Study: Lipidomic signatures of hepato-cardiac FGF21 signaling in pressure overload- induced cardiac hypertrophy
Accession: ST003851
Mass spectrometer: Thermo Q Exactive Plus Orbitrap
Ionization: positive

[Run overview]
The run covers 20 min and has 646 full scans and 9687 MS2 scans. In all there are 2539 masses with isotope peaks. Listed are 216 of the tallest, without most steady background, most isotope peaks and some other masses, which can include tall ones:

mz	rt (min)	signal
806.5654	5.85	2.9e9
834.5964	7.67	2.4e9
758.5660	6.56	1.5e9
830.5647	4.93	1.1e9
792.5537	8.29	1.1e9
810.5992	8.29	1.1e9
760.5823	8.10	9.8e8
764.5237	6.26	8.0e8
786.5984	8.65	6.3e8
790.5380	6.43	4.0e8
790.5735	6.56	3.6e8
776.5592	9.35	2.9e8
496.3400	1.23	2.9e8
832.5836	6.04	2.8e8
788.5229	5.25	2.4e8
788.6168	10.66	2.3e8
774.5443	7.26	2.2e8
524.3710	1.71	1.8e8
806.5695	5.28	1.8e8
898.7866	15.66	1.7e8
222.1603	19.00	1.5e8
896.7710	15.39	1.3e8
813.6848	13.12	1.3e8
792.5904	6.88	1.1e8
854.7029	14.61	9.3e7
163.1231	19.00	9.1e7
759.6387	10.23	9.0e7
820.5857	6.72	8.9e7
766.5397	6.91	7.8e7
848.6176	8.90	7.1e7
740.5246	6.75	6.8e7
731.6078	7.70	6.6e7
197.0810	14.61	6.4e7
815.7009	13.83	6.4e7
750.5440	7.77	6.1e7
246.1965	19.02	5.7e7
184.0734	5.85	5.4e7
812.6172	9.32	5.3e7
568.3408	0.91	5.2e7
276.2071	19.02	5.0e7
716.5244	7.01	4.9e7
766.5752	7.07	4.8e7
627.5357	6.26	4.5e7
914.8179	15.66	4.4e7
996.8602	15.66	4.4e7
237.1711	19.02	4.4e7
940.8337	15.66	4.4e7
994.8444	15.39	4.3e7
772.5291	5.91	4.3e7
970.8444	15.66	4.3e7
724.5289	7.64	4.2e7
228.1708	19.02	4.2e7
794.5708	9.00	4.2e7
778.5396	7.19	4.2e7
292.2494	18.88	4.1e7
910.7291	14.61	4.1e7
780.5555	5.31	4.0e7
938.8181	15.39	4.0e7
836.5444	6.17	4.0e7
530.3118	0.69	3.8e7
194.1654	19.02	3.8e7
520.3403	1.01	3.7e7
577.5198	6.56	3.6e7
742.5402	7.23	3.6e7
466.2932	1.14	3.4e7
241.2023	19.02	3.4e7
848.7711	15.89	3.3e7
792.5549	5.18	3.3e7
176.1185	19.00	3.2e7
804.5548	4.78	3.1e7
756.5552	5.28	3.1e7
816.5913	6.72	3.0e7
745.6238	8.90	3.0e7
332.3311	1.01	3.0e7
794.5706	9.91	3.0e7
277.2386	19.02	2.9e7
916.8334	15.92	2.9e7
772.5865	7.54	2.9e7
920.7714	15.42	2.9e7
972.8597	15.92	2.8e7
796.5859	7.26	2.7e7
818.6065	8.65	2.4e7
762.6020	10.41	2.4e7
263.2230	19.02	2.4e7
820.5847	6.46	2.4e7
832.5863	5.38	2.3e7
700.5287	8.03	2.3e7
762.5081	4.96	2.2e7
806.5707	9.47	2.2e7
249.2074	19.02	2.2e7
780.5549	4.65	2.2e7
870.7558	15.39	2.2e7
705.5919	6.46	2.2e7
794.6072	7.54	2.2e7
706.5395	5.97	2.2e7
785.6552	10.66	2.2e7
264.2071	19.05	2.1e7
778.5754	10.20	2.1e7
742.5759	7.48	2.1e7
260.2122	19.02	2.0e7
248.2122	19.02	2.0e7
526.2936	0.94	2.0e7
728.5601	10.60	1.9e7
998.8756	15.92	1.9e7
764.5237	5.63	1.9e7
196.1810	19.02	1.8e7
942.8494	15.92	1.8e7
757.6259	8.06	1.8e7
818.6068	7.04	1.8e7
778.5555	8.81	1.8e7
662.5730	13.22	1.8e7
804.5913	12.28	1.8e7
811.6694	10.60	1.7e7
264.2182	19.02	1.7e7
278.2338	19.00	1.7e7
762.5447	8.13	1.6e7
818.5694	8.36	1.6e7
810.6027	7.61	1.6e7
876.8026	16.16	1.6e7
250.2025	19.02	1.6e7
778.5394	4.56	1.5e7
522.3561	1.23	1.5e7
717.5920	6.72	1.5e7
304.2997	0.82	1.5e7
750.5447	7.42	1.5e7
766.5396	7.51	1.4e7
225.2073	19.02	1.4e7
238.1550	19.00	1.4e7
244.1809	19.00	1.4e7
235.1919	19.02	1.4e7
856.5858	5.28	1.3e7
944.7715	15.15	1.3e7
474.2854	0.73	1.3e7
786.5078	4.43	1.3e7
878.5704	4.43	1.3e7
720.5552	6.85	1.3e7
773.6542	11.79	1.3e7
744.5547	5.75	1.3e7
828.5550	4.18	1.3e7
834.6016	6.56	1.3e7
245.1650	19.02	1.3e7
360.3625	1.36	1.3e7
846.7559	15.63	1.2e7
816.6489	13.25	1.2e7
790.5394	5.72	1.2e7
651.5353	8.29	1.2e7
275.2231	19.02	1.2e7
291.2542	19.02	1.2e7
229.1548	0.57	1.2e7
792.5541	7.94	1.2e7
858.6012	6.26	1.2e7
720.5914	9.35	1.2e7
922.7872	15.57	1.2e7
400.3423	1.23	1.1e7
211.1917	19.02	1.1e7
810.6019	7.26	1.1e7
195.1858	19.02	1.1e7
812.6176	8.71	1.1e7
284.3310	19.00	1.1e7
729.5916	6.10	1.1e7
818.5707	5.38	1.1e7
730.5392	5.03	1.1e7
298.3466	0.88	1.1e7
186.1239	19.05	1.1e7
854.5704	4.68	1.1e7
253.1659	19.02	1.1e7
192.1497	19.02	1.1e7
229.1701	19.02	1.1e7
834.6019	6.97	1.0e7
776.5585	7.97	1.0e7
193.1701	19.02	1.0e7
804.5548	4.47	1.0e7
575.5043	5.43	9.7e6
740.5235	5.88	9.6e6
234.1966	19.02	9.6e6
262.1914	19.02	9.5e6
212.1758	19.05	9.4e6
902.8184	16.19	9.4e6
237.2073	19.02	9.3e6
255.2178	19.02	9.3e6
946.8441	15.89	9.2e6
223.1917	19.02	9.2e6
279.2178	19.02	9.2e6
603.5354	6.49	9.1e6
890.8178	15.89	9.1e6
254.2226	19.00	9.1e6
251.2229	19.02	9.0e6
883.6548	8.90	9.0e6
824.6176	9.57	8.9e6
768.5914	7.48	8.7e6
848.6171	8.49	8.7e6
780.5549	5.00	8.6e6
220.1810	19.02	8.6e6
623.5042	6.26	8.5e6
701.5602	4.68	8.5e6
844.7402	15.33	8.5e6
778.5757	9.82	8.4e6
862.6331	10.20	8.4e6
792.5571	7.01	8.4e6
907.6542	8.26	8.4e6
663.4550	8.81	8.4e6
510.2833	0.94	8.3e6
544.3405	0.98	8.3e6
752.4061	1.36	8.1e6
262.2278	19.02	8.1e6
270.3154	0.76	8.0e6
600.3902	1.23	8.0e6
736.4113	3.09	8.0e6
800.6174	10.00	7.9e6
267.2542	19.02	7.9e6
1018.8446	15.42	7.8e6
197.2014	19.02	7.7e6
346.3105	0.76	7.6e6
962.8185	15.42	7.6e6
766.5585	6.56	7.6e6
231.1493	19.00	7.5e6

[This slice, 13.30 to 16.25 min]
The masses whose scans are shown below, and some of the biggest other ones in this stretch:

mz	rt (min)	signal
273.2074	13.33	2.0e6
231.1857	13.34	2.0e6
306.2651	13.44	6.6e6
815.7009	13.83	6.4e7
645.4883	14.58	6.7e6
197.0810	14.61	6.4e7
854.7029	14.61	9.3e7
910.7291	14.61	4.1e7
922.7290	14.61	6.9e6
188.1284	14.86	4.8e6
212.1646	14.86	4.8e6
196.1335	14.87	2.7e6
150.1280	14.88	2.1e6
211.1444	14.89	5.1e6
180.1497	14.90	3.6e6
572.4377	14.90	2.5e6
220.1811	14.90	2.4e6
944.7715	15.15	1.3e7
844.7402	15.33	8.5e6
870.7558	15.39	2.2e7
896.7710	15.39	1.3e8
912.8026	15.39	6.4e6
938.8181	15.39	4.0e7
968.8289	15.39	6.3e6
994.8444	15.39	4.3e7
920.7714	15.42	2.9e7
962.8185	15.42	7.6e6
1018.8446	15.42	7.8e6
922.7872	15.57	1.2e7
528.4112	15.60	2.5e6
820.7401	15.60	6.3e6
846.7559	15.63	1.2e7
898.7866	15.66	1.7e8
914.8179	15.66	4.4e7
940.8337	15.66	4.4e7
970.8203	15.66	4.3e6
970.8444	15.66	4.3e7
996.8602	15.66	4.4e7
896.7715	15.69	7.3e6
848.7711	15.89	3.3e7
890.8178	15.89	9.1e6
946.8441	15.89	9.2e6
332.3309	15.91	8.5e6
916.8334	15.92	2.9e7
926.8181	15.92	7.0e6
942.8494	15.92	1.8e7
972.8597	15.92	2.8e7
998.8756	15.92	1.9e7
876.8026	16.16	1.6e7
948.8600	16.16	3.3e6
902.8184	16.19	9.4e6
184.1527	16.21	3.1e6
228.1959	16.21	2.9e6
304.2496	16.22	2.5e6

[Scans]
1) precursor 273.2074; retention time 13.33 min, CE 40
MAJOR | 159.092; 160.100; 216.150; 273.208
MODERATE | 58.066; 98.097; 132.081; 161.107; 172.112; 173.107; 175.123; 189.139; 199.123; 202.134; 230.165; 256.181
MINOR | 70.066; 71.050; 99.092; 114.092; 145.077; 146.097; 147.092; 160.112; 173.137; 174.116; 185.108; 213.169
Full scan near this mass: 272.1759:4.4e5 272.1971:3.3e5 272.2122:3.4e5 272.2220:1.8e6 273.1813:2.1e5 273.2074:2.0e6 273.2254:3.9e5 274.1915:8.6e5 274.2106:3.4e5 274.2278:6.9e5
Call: Losses from the precursor: NH3 to 256.181. Fragments with one fitting formula: 160.112 C11H14N+, 147.092 C9H11N2+, 146.097 C10H12N+, 145.077 C9H9N2+, 132.081 C9H10N+, 99.092 C5H11N2+, 98.097 C6H12N+, 71.050 C4H7O+, 70.066 C4H8N+, 58.066 C3H8N+.

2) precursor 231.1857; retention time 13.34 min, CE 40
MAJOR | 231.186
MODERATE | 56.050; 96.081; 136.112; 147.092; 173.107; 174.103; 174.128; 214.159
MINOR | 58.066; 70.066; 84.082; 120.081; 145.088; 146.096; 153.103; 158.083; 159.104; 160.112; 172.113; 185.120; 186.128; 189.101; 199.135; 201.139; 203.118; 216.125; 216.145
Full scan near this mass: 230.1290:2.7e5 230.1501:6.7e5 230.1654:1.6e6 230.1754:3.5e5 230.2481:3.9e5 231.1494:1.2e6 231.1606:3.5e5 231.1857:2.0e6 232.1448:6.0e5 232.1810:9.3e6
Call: Fragments with one fitting formula: 172.113 C12H14N+, 136.112 C9H14N+, 96.081 C6H10N+, 84.082 C5H10N+, 70.066 C4H8N+. Possible markers: 84.082 (lysine or pipecolate immonium), 70.066 (proline immonium). The spectrum may be mixed.

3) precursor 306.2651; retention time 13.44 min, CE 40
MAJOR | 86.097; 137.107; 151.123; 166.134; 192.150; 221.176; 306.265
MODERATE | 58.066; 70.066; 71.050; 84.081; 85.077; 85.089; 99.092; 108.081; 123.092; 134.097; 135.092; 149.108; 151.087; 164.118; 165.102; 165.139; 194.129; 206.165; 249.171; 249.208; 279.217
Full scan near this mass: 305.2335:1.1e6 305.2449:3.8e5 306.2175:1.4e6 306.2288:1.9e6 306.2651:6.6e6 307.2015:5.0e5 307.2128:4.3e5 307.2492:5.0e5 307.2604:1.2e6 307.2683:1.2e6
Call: Fragments with one fitting formula: 165.139 C10H17N2+, 149.108 C9H13N2+, 137.107 C8H13N2+, 123.092 C7H11N2+, 99.092 C5H11N2+, 86.097 C5H12N+, 85.077 C4H9N2+, 84.081 C5H10N+, 71.050 C4H7O+, 70.066 C4H8N+, 58.066 C3H8N+. Possible markers: 86.097 (leucine or isoleucine immonium), 84.081 (lysine or pipecolate immonium), 70.066 (proline immonium).

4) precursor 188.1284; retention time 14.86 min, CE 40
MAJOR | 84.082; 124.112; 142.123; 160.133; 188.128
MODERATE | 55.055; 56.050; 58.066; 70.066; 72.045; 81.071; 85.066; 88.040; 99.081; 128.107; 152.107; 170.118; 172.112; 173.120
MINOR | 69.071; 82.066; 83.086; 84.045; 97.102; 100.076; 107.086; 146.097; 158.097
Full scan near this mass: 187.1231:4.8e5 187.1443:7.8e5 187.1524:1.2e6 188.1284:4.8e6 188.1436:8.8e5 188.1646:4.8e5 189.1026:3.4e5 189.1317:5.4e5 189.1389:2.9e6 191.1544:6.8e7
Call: Ion formula C9H18NO3+; adduct and structure open. (p = 0.99).
Annotated peaks:
  55.055: C4H7+
  56.050: C3H6N+
  58.066: C3H8N+
  69.071: C5H9+
  70.066: C4H8N+
  72.045: C3H6NO+
  81.071: C6H9+
  82.066: C5H8N+
  83.086: C6H11+
  84.045: C4H6NO+
  84.082: C5H10N+
  85.066: C5H9O+
  88.040: C3H6NO2+
  97.102: C7H13+ (C2H5NO3 lost)
  99.081: C6H11O+ (C3H7NO2 lost)
  100.076: C5H10NO+ (C4H8O2 lost)
  107.086: C8H11+
  124.112: C8H14N+ (CH2O2 + H2O lost)
  128.107: C7H14NO+ (C2H4O2 lost)
  142.123: C8H16NO+ (CH2O2 lost)
  152.107: C9H14NO+ (2 H2O lost)
  160.133: C8H18NO2+ (CO lost)
  170.118: C9H16NO2+ (H2O lost)
  188.128: C9H18NO3+ precursor

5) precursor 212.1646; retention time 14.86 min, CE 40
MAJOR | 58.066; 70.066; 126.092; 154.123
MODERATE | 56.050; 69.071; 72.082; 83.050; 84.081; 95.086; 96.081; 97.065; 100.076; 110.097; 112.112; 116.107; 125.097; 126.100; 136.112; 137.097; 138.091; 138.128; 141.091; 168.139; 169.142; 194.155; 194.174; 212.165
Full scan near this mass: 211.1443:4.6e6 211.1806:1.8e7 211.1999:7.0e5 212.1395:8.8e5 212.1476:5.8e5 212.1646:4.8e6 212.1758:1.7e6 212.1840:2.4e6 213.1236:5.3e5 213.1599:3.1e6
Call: Ion formula C12H22NO2+; adduct and structure open. (p = 0.96).
Annotated peaks:
  56.050: C3H6N+
  58.066: C3H8N+
  69.071: C5H9+
  70.066: C4H8N+
  72.082: C4H10N+
  83.050: C5H7O+
  84.081: C5H10N+
  95.086: C7H11+
  96.081: C6H10N+
  97.065: C6H9O+
  100.076: C5H10NO+
  110.097: C7H12N+
  112.112: C7H14N+
  116.107: C6H14NO+ (C6H8O lost)
  125.097: C8H13O+ (C4H9NO lost)
  126.092: C7H12NO+ (C5H10O lost)
  136.112: C9H14N+ (C3H8O2 lost)
  137.097: C9H13O+ (C3H9NO lost)
  138.091: C8H12NO+ (C4H10O lost)
  138.128: C9H16N+ (C3H6O2 lost)
  141.091: C8H13O2+ (C4H9N lost)
  154.123: C9H16NO+ (C3H6O lost)
  168.139: C10H18NO+ (C2H4O lost)
  194.155: C12H20NO+ (H2O lost)
  212.165: C12H22NO2+ precursor

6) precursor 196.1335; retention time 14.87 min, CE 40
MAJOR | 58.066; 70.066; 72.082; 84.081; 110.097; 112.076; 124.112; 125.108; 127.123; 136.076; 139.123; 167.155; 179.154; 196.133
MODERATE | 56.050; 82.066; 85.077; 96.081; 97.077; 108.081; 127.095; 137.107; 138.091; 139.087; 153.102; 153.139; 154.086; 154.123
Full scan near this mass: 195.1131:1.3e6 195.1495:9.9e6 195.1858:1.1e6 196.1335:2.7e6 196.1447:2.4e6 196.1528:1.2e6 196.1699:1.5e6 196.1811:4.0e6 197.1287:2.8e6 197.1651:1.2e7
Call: Ion formula C11H18NO2+; adduct and structure open. (p = 0.98).
Annotated peaks:
  56.050: C3H6N+
  58.066: C3H8N+
  70.066: C4H8N+
  72.082: C4H10N+
  82.066: C5H8N+
  84.081: C5H10N+
  96.081: C6H10N+
  108.081: C7H10N+ (C4H8O2 lost)
  110.097: C7H12N+ (C4H6O2 lost)
  112.076: C6H10NO+ (C5H8O lost)
  124.112: C8H14N+ (C3H4O2 lost)
  136.076: C8H10NO+ (C3H8O lost)
  138.091: C8H12NO+ (C3H6O lost)
  154.086: C8H12NO2+ (C3H6 lost)
  154.123: C9H16NO+ (C2H2O lost)
  196.133: C11H18NO2+ precursor

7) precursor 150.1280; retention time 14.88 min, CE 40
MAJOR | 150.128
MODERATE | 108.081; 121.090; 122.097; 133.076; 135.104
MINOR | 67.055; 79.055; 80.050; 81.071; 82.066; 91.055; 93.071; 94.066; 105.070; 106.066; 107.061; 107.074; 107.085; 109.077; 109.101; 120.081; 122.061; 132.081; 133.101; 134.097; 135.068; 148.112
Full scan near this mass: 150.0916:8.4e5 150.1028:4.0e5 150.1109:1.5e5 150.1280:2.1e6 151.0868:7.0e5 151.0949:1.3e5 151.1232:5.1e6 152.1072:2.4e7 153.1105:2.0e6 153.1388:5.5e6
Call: Ion formula C10H16N+; adduct and structure open. (p = 1.00).
Annotated peaks:
  67.055: C5H7+ (C5H9N lost)
  79.055: C6H7+ (C4H9N lost)
  80.050: C5H6N+ (C5H10 lost)
  81.071: C6H9+ (C4H7N lost)
  82.066: C5H8N+ (C5H8 lost)
  91.055: C7H7+ (C3H9N lost)
  93.071: C7H9+ (C3H7N lost)
  94.066: C6H8N+ (C4H8 lost)
  105.070: C8H9+ (C2H7N lost)
  106.066: C7H8N+ (C3H8 lost)
  107.074: C7H9N+•
  107.085: C8H11+ (C2H5N lost)
  108.081: C7H10N+ (C3H6 lost)
  109.101: C8H13+ (C2H3N lost)
  121.090: C8H11N+•
  133.101: C10H13+ (NH3 lost)
  150.128: C10H16N+ precursor

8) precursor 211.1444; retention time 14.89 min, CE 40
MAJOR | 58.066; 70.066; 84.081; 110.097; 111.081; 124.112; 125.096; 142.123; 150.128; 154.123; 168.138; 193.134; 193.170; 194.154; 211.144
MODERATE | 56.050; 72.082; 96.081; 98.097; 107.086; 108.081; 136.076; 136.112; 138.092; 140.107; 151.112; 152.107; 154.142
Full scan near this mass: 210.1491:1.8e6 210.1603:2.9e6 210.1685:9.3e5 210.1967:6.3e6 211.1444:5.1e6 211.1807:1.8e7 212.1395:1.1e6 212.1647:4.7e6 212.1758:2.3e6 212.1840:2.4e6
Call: Ion formula C11H19N2O2+; adduct and structure open. (p = 0.92).
Annotated peaks:
  56.050: C3H6N+
  58.066: C3H8N+
  70.066: C4H8N+
  72.082: C4H10N+
  84.081: C5H10N+
  96.081: C6H10N+
  98.097: C6H12N+
  107.086: C8H11+
  108.081: C7H10N+
  110.097: C7H12N+
  111.081: C7H11O+
  124.112: C8H14N+ (C3H5NO2 lost)
  125.096: C8H13O+ (C3H6N2O lost)
  136.076: C8H10NO+ (C3H9NO lost)
  136.112: C9H14N+ (C2H5NO2 lost)
  138.092: C8H12NO+ (C3H7NO lost)
  140.107: C8H14NO+ (C3H5NO lost)
  142.123: C8H16NO+ (C3H3NO lost)
  150.128: C10H16N+ (CH3NO2 lost)
  151.112: C10H15O+ (CH4N2O lost)
  152.107: C9H14NO+ (C2H5NO lost)
  154.123: C9H16NO+ (C2H3NO lost)
  168.138: C10H18NO+ (HNCO lost)
  193.134: C11H17N2O+ (H2O lost)
  211.144: C11H19N2O2+ precursor

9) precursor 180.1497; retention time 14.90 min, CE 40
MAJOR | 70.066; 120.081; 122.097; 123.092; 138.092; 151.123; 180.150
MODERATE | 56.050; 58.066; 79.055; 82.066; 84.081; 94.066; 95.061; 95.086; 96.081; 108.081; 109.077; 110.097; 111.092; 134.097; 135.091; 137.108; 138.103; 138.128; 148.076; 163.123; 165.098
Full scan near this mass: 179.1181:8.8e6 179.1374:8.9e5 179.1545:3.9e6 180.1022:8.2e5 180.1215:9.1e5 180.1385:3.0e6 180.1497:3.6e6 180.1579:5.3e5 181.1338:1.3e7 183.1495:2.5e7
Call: Ion formula C10H18N3+; adduct and structure open. (p = 0.99).
Annotated peaks:
  56.050: C3H6N+
  58.066: C3H8N+
  70.066: C4H8N+
  79.055: C6H7+
  82.066: C5H8N+ (C5H10N2 lost)
  84.081: C5H10N+ (C5H8N2 lost)
  94.066: C6H8N+ (C4H10N2 lost)
  95.061: C5H7N2+ (C5H11N lost)
  95.086: C7H11+ (C3H7N3 lost)
  96.081: C6H10N+ (C4H8N2 lost)
  108.081: C7H10N+ (C3H8N2 lost)
  109.077: C6H9N2+ (C4H9N lost)
  110.097: C7H12N+ (C3H6N2 lost)
  111.092: C6H11N2+ (C4H7N lost)
  123.092: C7H11N2+ (C3H7N lost)
  137.108: C8H13N2+ (C2H5N lost)
  138.103: C7H12N3+ (C3H6 lost)
  138.128: C9H16N+ (CH2N2 lost)
  151.123: C9H15N2+ (CH3N lost)
  163.123: C10H15N2+ (NH3 lost)
  180.150: C10H18N3+ precursor

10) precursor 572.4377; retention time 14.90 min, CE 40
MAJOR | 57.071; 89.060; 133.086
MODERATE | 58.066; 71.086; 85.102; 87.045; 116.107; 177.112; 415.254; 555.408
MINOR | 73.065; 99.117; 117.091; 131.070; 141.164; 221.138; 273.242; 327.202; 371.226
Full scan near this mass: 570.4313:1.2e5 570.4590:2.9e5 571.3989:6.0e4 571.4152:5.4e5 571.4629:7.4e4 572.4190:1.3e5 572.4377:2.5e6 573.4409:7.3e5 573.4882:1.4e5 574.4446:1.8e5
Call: Ion formula C28H62NO10+; adduct and structure open. (p = 1.00). Class: Organooxygen compounds.
Annotated peaks:
  57.071: C4H9+
  71.086: C5H11+
  73.065: C4H9O+
  85.102: C6H13+
  87.045: C4H7O2+
  89.060: C4H9O2+
  133.086: C6H13O3+

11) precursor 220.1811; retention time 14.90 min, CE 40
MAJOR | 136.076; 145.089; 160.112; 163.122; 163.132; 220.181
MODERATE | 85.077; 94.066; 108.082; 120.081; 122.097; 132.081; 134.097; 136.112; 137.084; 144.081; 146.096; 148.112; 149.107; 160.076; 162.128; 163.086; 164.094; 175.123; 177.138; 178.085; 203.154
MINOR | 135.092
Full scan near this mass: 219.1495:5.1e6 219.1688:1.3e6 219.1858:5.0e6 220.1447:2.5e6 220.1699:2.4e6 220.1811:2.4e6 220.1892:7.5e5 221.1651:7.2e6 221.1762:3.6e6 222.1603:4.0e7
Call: Ion formula C13H22N3+; adduct and structure open. This ion alone may not settle the call. (p = 0.94).
Annotated peaks:
  85.077: C4H9N2+
  94.066: C6H8N+
  108.082: C7H10N+
  132.081: C9H10N+ (C4H12N2 lost)
  136.112: C9H14N+ (C4H8N2 lost)
  145.089: C10H11N+•
  146.096: C10H12N+ (C3H10N2 lost)
  149.107: C9H13N2+ (C4H9N lost)
  160.112: C11H14N+ (C2H8N2 lost)
  220.181: C13H22N3+ precursor

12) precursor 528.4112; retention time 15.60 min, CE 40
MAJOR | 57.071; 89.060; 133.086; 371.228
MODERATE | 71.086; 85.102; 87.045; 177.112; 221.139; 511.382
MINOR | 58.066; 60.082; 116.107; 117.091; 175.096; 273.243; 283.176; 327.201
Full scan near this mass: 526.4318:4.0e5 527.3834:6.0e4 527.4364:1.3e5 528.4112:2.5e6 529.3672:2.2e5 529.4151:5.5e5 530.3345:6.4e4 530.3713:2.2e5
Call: Tentatively CCCCCCCCCCOCCOCCOCCOCCOCCOCCOCCOCCO or a related isomer (C26H54O9, [M+NH4]+). (p = 0.53). Class: Organooxygen compounds.
Candidates for C26H54O9 [M+NH4]+, with the chance of each:
  CCCCCCCCCCOCCOCCOCCOCCOCCOCCOCCOCCO 41%
  something else 59%
Annotated peaks:
  57.071: C4H9+
  71.086: C5H11+
  85.102: C6H13+
  87.045: C4H7O2+
  89.060: C4H9O2+
  133.086: C6H13O3+
  221.139: C10H21O5+

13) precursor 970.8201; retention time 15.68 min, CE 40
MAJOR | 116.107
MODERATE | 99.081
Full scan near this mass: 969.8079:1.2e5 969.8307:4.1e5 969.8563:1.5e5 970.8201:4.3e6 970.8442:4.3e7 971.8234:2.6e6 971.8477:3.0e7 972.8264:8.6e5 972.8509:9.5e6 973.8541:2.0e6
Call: Ion formula probably C57H113NO8P+. (p = 0.50) The spectrum may be mixed.
Annotated peaks:
  99.081: C6H11O+
  116.107: C6H14NO+

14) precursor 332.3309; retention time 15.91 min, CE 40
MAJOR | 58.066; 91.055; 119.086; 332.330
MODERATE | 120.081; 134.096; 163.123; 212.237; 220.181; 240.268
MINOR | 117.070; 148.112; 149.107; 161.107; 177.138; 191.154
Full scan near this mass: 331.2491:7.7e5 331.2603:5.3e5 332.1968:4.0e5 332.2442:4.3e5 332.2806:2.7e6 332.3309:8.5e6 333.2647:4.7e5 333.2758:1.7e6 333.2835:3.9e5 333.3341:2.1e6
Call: Tentative formulas, best first: C23H42N+, score 0.71. If C23H42N+: assigned ions: 119.086 C9H11+, 117.070 C9H9+, 91.055 C7H7+, 58.066 C3H8N+.

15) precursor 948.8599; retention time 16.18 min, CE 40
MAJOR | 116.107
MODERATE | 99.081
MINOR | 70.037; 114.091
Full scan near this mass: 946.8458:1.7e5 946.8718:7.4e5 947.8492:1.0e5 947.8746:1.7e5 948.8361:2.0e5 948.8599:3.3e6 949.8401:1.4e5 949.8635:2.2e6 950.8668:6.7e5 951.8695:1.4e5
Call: Fragments with one fitting formula: 116.107 C6H14NO+, 99.081 C6H11O+.

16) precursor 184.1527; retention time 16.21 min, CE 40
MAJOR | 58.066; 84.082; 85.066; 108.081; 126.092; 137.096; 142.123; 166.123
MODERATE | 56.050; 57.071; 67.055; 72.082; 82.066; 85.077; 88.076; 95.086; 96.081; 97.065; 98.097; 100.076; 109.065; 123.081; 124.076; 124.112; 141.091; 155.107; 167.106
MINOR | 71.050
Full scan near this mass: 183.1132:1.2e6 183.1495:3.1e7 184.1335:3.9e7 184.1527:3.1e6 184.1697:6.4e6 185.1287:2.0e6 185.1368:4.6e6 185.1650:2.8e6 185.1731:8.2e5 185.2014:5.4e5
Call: Ion formula probably C10H19N2O+. What was isolated is the M+1 isotope of that ion. (p = 0.90) The spectrum may be mixed.

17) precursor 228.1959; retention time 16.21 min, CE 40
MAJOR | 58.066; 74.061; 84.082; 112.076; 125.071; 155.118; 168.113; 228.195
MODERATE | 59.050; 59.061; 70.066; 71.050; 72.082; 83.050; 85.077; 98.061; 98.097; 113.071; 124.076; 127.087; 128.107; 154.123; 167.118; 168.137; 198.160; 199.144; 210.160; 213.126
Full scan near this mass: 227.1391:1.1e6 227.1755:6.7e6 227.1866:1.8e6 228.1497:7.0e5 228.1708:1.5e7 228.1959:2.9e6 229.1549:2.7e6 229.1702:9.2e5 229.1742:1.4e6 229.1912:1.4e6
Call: Ion formula probably C13H26NO2+. (p = 0.58) The spectrum may be mixed.
Annotated peaks:
  58.066: C3H8N+
  59.050: C3H7O+
  70.066: C4H8N+
  71.050: C4H7O+
  72.082: C4H10N+
  74.061: C3H8NO+
  83.050: C5H7O+
  84.082: C5H10N+
  98.061: C5H8NO+
  98.097: C6H12N+
  112.076: C6H10NO+
  124.076: C7H10NO+
  128.107: C7H14NO+
  154.123: C9H16NO+ (C4H10O lost)
  228.195: C13H26NO2+ precursor

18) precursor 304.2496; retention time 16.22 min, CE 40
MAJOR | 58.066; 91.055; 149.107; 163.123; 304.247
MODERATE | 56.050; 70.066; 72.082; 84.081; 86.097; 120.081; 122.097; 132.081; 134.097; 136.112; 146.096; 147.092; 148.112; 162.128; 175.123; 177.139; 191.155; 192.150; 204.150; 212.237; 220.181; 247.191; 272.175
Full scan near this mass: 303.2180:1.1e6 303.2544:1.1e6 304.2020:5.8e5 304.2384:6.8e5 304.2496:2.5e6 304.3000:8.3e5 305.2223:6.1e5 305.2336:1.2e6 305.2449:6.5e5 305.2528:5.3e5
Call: Fragments with one fitting formula: 91.055 C7H7+, 86.097 C5H12N+, 84.081 C5H10N+, 72.082 C4H10N+, 70.066 C4H8N+, 58.066 C3H8N+. Possible markers: 91.055 (benzyl or tropylium). The spectrum may be mixed.

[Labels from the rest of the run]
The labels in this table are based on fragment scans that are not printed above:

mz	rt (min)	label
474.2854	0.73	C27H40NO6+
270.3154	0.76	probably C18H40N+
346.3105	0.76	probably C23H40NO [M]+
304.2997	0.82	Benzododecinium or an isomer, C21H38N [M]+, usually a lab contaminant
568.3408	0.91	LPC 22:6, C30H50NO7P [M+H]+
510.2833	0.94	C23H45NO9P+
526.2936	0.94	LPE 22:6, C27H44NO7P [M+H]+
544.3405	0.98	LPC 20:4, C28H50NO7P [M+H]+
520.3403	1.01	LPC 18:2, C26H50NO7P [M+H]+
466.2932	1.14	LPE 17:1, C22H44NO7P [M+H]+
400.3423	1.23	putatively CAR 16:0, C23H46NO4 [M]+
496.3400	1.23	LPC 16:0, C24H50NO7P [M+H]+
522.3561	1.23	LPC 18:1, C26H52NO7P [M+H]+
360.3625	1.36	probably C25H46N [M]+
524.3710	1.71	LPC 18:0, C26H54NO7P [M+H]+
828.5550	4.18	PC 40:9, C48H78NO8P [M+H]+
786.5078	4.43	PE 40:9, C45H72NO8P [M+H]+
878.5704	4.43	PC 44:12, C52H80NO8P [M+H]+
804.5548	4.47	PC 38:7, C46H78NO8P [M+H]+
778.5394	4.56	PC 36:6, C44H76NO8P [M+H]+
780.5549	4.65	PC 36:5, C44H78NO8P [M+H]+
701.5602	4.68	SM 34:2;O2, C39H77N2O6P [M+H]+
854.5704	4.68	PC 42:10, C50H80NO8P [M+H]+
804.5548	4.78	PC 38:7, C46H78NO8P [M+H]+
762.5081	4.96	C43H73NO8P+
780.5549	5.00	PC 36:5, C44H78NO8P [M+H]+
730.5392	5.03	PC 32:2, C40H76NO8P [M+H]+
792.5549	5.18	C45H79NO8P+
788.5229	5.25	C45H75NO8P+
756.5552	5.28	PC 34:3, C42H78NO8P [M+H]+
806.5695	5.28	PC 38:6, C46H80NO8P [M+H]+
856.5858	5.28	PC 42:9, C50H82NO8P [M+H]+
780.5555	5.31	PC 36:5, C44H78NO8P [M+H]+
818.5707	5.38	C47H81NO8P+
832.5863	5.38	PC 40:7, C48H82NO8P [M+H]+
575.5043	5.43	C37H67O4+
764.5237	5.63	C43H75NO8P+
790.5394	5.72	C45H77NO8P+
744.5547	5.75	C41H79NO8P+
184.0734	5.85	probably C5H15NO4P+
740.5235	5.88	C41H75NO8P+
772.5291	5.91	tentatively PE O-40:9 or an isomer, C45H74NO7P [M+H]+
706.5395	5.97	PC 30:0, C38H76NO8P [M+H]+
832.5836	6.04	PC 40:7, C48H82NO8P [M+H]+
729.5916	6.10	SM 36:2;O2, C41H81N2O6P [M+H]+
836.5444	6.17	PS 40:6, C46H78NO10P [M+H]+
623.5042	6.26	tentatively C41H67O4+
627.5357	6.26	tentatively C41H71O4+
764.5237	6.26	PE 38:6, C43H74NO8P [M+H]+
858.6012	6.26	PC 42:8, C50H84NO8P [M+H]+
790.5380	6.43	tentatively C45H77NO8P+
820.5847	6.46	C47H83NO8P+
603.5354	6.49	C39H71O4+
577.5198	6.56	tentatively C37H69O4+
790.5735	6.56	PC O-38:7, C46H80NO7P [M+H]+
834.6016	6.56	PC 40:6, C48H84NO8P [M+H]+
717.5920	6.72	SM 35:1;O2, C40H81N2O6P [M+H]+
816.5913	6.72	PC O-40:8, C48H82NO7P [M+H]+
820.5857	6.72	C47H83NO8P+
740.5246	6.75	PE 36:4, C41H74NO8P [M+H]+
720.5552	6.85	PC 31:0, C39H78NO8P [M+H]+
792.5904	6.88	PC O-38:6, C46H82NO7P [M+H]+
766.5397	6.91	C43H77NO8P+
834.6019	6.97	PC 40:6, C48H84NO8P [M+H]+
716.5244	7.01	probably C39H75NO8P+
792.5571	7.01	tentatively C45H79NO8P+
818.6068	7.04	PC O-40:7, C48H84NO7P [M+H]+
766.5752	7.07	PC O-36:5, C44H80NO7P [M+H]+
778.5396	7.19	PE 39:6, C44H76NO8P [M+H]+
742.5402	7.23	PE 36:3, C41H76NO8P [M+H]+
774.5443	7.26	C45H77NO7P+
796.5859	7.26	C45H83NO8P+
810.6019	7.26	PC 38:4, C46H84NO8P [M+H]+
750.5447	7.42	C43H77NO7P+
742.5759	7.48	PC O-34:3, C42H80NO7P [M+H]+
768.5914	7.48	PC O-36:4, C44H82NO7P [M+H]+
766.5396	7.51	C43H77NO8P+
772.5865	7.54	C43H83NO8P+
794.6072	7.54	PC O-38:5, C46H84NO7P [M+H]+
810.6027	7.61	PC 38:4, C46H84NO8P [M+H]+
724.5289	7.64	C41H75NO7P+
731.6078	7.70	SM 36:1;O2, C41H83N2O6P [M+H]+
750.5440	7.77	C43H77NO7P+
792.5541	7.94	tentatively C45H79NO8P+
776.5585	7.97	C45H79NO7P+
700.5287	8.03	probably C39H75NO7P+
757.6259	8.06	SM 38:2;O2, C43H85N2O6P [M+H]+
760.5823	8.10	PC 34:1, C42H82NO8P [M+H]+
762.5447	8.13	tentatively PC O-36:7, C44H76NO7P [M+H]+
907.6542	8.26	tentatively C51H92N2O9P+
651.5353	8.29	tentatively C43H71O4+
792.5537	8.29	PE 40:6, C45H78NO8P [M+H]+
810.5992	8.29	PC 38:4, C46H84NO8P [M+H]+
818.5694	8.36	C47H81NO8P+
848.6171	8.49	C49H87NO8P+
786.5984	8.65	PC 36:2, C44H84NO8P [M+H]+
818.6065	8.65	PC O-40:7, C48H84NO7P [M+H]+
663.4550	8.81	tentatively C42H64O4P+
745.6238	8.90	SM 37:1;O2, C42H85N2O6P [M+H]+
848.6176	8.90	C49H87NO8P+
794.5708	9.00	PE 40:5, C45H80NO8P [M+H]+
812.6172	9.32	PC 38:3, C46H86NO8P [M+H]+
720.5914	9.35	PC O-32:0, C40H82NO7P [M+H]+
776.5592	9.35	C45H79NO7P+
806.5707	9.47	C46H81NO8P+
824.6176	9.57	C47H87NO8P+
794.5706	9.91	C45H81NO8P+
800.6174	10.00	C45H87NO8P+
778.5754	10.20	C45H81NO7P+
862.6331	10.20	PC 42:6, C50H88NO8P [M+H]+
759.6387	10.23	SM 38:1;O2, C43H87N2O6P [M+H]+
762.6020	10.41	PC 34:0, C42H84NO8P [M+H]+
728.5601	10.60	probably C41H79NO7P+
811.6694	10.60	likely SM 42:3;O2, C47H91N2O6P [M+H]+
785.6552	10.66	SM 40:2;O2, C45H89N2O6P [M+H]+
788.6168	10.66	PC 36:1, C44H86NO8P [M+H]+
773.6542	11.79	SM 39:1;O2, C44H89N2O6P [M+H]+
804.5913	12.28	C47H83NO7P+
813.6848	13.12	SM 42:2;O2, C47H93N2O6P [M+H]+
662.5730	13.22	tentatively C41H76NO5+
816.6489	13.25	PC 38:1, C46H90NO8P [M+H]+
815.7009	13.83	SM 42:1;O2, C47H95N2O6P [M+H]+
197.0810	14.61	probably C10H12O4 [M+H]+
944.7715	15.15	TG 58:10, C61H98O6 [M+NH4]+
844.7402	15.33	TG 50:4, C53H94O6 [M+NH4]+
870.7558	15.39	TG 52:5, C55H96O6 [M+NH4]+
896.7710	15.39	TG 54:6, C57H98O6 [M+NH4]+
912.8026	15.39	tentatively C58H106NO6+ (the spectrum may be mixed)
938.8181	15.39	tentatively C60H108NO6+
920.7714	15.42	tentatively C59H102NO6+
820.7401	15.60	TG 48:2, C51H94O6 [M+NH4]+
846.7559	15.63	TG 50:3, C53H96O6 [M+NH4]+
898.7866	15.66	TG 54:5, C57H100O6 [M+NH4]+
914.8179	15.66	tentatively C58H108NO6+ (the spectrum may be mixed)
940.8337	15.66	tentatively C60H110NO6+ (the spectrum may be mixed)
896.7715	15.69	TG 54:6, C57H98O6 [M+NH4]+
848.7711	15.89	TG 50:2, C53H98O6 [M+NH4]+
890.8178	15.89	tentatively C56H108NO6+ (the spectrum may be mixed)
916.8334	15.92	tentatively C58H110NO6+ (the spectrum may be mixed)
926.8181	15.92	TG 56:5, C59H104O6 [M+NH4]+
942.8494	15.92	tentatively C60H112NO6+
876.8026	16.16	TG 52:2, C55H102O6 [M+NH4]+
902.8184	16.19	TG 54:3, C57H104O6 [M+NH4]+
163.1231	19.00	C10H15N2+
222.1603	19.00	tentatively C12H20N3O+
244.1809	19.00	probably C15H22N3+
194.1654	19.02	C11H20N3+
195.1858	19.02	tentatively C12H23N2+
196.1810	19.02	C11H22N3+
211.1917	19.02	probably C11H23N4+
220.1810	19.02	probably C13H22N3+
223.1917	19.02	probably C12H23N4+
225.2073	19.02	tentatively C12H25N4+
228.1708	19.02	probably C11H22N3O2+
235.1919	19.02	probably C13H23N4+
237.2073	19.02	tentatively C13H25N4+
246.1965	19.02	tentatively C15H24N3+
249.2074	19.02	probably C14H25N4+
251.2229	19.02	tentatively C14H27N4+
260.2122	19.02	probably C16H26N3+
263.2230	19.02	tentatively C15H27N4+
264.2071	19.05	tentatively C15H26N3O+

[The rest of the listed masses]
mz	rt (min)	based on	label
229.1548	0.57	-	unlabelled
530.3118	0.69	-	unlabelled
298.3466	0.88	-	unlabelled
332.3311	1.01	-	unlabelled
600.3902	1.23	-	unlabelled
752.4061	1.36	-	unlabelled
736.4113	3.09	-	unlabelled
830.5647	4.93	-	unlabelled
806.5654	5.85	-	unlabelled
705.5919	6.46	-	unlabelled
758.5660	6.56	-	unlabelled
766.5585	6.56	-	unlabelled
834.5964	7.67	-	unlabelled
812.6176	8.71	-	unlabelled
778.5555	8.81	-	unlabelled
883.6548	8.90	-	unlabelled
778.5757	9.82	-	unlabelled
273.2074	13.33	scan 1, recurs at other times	unlabelled (perhaps background, or a peak's tail)
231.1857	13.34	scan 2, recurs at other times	unlabelled (perhaps background, or a peak's tail)
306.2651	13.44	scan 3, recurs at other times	unlabelled (perhaps background, or a peak's tail)
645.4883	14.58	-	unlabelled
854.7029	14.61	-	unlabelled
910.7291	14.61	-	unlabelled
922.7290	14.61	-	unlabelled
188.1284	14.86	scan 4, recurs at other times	C9H18NO3+ (perhaps background, or a peak's tail)
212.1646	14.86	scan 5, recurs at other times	C12H22NO2+ (perhaps background, or a peak's tail)
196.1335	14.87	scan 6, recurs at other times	C11H18NO2+ (perhaps background, or a peak's tail)
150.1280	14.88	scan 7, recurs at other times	C10H16N+ (perhaps background, or a peak's tail)
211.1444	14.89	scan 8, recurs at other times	C11H19N2O2+ (perhaps background, or a peak's tail)
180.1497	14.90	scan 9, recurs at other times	C10H18N3+ (perhaps background, or a peak's tail)
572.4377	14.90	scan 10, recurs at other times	C28H62NO10+ (perhaps background, or a peak's tail)
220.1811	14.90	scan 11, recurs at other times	probably C13H22N3+ (perhaps background, or a peak's tail)
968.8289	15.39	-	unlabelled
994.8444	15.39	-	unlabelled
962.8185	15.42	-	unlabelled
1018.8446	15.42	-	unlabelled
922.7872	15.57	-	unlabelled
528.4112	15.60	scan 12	tentatively CCCCCCCCCCOCCOCCOCCOCCOCCOCCOCCOCCO or an isomer, C26H54O9 [M+NH4]+, usually a lab contaminant
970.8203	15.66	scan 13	tentatively C57H113NO8P+ (the spectrum may be mixed)
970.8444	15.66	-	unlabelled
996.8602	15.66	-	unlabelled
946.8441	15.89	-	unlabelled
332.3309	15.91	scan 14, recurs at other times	unlabelled (perhaps background, or a peak's tail)
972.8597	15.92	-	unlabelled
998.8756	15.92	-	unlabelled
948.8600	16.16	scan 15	unlabelled
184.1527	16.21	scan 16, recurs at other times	perhaps an isotope peak of C10H19N2O+ (perhaps background, or a peak's tail)
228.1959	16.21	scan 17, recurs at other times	tentatively C13H26NO2+ (the spectrum may be mixed) (perhaps background, or a peak's tail)
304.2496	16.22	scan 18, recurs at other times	unlabelled (perhaps background, or a peak's tail)
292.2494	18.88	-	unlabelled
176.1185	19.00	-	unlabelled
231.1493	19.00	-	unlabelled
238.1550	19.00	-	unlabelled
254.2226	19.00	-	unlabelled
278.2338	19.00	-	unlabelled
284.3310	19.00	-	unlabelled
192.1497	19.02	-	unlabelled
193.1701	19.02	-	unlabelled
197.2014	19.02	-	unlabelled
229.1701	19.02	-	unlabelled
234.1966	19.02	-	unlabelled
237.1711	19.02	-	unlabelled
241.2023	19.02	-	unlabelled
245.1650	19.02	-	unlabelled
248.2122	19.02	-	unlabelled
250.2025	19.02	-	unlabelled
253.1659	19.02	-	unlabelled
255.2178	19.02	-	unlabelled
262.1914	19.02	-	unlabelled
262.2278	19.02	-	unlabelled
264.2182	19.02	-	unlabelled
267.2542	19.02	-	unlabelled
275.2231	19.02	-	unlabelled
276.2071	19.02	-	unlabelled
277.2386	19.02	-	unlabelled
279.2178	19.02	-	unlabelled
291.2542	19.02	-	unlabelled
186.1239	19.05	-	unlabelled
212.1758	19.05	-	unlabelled